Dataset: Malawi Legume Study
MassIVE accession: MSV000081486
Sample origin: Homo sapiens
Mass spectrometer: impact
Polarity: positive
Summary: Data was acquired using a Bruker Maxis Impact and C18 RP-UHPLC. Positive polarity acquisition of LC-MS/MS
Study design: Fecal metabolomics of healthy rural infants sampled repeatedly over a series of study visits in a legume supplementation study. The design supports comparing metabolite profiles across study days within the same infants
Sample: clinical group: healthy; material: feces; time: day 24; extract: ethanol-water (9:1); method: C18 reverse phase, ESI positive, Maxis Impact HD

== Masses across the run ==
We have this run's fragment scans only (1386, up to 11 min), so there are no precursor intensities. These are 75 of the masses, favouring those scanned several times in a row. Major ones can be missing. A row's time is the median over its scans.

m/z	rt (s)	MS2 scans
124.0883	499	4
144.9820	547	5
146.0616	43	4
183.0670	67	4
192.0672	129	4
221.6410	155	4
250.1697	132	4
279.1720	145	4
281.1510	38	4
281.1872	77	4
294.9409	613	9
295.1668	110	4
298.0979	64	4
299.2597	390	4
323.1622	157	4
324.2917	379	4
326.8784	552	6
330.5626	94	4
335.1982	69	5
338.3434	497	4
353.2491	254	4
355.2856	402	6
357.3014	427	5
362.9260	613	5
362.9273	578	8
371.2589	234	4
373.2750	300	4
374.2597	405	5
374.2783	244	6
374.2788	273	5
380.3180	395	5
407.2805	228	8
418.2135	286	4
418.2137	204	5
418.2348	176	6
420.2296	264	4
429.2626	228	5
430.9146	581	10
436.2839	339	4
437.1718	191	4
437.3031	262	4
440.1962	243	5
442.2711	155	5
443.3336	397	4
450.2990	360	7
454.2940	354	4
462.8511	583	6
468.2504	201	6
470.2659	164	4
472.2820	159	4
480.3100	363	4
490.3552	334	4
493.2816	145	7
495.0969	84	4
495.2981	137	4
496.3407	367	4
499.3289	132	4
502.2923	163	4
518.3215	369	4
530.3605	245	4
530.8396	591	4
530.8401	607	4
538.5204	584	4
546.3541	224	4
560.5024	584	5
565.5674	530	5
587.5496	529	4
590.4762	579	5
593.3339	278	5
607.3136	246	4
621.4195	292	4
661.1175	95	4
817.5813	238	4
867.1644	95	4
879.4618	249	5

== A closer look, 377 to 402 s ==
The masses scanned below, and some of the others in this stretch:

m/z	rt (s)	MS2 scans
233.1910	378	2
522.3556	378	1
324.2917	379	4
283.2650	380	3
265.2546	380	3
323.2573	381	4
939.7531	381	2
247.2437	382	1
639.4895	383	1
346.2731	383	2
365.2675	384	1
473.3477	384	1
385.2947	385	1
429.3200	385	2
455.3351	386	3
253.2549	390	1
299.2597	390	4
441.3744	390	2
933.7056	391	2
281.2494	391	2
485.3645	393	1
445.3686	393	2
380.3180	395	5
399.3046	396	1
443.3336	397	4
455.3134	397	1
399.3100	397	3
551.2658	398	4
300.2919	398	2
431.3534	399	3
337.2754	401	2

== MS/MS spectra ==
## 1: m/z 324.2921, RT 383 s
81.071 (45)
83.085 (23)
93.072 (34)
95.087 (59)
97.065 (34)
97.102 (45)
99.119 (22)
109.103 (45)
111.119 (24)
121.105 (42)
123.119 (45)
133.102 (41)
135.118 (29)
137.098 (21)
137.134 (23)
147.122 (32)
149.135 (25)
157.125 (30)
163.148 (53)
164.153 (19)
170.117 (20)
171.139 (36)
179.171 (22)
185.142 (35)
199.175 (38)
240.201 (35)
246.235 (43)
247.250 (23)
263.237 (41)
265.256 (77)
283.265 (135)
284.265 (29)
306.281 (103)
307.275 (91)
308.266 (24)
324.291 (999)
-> Composition C20H38NO2+; not identified further. This scan alone may not settle the call.
Peak assignments:
81.071 = C6H9+
83.085 = C6H11+
93.072 = C7H9+
95.087 = C7H11+
97.065 = C6H9O+
97.102 = C7H13+
99.119 = C7H15+
109.103 = C8H13+
111.119 = C8H15+
123.119 = C9H15+
133.102 = C10H13+
135.118 = C10H15+
137.098 = C9H13O+
137.134 = C10H17+
149.135 = C11H17+
157.125 = C9H17O2+
163.148 = C12H19+
170.117 = C9H16NO2+
171.139 = C10H19O2+
263.237 = C18H31O+
265.256 = C18H33O+
283.265 = C18H35O2+
306.281 = C20H36NO+
324.291 = C20H38NO2+ precursor

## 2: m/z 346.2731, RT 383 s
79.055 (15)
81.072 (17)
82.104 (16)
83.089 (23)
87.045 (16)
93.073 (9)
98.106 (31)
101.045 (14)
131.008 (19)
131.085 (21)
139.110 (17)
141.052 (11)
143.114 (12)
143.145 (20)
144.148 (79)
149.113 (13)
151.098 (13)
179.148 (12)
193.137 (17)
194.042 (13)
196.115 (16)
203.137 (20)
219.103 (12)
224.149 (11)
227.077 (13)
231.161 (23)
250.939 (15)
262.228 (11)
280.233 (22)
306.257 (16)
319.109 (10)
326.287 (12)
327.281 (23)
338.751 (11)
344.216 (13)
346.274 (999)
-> Best ion formula, uncertain: C22H36NO2+. This scan alone may not settle the call.

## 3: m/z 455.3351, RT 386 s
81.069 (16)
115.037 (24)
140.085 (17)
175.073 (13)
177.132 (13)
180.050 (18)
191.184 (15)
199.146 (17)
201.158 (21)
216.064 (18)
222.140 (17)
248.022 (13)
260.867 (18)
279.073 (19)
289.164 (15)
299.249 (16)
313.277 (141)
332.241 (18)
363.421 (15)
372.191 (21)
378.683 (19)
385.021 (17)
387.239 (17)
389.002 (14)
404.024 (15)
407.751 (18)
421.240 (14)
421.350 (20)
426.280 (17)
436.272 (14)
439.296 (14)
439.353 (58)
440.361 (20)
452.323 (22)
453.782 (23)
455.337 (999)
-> Best ion formula, uncertain: C24H48NaO6+. This scan alone may not settle the call.

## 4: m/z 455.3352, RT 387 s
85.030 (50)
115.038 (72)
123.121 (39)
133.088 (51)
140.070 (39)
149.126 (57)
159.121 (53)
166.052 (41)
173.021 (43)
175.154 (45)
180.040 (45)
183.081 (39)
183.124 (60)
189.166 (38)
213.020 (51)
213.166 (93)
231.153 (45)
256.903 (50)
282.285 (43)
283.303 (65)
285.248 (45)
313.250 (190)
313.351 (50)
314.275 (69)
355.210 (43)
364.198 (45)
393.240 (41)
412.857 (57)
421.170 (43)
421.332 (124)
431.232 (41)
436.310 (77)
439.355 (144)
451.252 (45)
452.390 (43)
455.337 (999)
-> Best ion formula, uncertain: C24H48NaO6+. This scan alone may not settle the call.

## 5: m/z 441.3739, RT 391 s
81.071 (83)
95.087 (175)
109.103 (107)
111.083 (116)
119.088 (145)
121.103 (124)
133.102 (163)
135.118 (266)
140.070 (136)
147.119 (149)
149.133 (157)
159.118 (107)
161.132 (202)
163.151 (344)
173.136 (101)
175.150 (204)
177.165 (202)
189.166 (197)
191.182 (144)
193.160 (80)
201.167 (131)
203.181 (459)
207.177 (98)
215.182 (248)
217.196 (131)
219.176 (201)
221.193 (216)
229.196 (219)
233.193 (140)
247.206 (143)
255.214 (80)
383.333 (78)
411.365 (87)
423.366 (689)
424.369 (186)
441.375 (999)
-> Composition C30H49O2+; not identified further. Class: Prenol lipids.
Peak assignments:
81.071 = C6H9+
95.087 = C7H11+
109.103 = C8H13+
111.083 = C7H11O+
121.103 = C9H13+
133.102 = C10H13+
135.118 = C10H15+
147.119 = C11H15+
149.133 = C11H17+
159.118 = C12H15+
161.132 = C12H17+
163.151 = C12H19+
175.150 = C13H19+
177.165 = C13H21+
189.166 = C14H21+
191.182 = C14H23+
193.160 = C13H21O+
201.167 = C15H21+
203.181 = C15H23+
207.177 = C14H23O+
215.182 = C16H23+
217.196 = C16H25+
219.176 = C15H23O+
221.193 = C15H25O+
229.196 = C17H25+
233.193 = C16H25O+
247.206 = C17H27O+
255.214 = C19H27+
383.333 = C27H43O+
411.365 = C29H47O+
423.366 = C30H47O+
441.375 = C30H49O2+ precursor

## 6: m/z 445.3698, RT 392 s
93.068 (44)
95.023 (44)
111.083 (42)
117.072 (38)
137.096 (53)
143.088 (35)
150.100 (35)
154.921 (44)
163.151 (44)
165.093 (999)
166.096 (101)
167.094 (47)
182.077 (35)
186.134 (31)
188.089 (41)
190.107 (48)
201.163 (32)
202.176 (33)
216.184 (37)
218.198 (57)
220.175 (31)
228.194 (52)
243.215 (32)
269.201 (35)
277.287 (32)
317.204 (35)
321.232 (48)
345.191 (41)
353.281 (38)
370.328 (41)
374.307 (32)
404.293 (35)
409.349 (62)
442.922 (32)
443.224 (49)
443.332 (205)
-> Best ion formula, uncertain: C29H49O3+.
Peak assignments:
111.083 = C7H11O+
137.096 = C9H13O+
163.151 = C12H19+
165.093 = C10H13O2+
409.349 = C29H45O+

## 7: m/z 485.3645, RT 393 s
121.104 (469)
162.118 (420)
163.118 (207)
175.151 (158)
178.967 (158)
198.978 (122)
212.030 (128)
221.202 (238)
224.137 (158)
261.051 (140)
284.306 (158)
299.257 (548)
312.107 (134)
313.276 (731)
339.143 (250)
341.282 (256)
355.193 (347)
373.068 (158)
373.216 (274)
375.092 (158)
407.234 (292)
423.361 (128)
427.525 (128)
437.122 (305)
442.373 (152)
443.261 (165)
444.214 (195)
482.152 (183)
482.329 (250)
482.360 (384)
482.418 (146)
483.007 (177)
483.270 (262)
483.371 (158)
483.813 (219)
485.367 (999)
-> Best ion formula, uncertain: C31H49O4+. Much of the strong signal is not assigned to this ion.

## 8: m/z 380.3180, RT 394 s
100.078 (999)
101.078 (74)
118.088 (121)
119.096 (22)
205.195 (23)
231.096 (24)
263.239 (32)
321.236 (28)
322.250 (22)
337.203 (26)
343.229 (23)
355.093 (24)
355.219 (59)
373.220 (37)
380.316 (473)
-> Composition C23H42NO3+; not identified further. This scan alone may not settle the call.
Peak assignments:
100.078 = C5H10NO+
118.088 = C5H12NO2+
380.316 = C23H42NO3+ precursor

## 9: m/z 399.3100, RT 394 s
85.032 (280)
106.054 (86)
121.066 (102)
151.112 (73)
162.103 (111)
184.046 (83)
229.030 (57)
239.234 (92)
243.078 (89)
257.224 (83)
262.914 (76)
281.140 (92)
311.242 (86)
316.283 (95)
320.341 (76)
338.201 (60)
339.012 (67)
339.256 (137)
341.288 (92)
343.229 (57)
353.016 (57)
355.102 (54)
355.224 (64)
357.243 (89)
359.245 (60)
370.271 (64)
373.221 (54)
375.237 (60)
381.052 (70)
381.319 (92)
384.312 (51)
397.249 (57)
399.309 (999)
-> Composition C21H44NaO5+; not identified further. Another ion of the same compound would help confirm this.

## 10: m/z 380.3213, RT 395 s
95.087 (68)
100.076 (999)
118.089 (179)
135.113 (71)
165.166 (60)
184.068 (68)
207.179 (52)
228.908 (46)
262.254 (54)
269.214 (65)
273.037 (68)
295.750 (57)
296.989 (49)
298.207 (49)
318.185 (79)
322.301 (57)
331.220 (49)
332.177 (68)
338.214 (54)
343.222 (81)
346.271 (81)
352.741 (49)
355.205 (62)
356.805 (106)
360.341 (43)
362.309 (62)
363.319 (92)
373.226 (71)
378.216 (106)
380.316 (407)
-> Composition C23H42NO3+; not identified further. This scan alone may not settle the call.
Peak assignments:
95.087 = C7H11+
100.076 = C5H10NO+
165.166 = C12H21+
262.254 = C18H32N+
269.214 = C16H29O3+
362.309 = C23H40NO2+
380.316 = C23H42NO3+ precursor

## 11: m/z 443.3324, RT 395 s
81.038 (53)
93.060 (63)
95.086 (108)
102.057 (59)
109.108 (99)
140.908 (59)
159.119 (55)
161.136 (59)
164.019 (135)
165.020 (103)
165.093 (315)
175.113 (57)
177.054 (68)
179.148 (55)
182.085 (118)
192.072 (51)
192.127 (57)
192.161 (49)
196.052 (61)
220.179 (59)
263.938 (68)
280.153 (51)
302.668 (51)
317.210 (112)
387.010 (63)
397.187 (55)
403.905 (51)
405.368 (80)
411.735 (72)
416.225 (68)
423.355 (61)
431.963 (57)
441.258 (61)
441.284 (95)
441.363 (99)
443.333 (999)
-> Best ion formula, uncertain: C23H48NaO6+. Another ion of the same compound would help confirm this.

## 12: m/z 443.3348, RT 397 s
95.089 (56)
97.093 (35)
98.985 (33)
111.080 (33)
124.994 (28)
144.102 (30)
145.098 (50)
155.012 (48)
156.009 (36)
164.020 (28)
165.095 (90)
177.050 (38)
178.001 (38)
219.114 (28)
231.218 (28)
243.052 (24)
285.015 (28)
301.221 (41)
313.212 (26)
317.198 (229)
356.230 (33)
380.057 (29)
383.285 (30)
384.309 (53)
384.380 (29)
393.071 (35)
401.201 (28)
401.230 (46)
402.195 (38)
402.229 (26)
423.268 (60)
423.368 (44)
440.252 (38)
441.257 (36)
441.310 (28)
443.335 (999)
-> Composition C23H48NaO6+; not identified further. Another ion of the same compound would help confirm this.

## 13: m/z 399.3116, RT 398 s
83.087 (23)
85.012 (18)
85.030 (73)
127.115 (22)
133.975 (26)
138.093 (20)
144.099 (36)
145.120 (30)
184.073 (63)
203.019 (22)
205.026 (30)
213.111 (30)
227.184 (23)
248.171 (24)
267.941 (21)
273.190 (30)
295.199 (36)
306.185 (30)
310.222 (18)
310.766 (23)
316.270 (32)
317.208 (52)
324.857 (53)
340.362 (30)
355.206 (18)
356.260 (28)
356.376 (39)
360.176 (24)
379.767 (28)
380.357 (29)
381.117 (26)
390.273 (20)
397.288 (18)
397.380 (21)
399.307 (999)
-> By mass alone: 85.030 C4H5O2+, 83.087 C6H11+.

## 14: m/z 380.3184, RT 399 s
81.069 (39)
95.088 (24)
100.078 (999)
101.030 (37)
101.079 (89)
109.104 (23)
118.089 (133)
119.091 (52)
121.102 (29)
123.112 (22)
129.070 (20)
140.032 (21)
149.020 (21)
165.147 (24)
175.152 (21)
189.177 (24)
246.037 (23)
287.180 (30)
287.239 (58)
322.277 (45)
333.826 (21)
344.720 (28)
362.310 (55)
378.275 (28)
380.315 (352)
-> Best ion formula, uncertain: C23H42NO3+. This scan alone may not settle the call.
Peak assignments:
100.078 = C5H10NO+
287.239 = C20H31O+
322.277 = C20H36NO2+
362.310 = C23H40NO2+
380.315 = C23H42NO3+ precursor

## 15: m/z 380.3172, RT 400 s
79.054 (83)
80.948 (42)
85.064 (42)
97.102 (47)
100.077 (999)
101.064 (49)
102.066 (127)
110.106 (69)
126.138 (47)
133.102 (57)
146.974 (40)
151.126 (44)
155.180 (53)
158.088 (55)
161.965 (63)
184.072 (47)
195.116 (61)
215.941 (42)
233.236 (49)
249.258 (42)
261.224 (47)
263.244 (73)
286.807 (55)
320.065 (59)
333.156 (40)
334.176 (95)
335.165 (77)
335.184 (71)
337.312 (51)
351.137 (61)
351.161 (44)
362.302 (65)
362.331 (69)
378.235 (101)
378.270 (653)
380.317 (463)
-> Best ion formula, uncertain: C23H42NO3+.
Peak assignments:
79.054 = C6H7+
85.064 = C5H9O+
97.102 = C7H13+
100.077 = C5H10NO+
133.102 = C10H13+
155.180 = C11H23+
195.116 = C15H15+
249.258 = C18H33+
261.224 = C18H29O+
337.312 = C22H41O2+
380.317 = C23H42NO3+ precursor

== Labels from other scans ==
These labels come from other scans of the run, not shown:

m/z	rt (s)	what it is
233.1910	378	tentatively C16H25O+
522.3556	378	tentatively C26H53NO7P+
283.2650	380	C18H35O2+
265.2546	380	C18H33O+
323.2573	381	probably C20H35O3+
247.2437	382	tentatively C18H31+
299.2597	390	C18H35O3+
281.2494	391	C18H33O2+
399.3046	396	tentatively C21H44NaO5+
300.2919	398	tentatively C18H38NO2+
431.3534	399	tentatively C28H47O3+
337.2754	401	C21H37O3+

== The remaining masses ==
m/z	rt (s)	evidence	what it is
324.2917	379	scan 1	probably C20H38NO2+
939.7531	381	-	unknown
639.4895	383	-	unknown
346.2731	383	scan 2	tentatively C22H36NO2+
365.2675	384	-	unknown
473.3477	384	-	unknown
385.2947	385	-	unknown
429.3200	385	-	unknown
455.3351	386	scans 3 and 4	tentatively C24H48NaO6+
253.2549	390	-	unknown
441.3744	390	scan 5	C30H49O2+
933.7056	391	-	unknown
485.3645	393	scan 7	tentatively C31H49O4+ (the spectrum may be mixed)
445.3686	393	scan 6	tentatively C29H49O3+
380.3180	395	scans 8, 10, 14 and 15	probably C23H42NO3+
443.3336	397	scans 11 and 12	tentatively C23H48NaO6+
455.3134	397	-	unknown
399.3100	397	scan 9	probably C21H44NaO5+
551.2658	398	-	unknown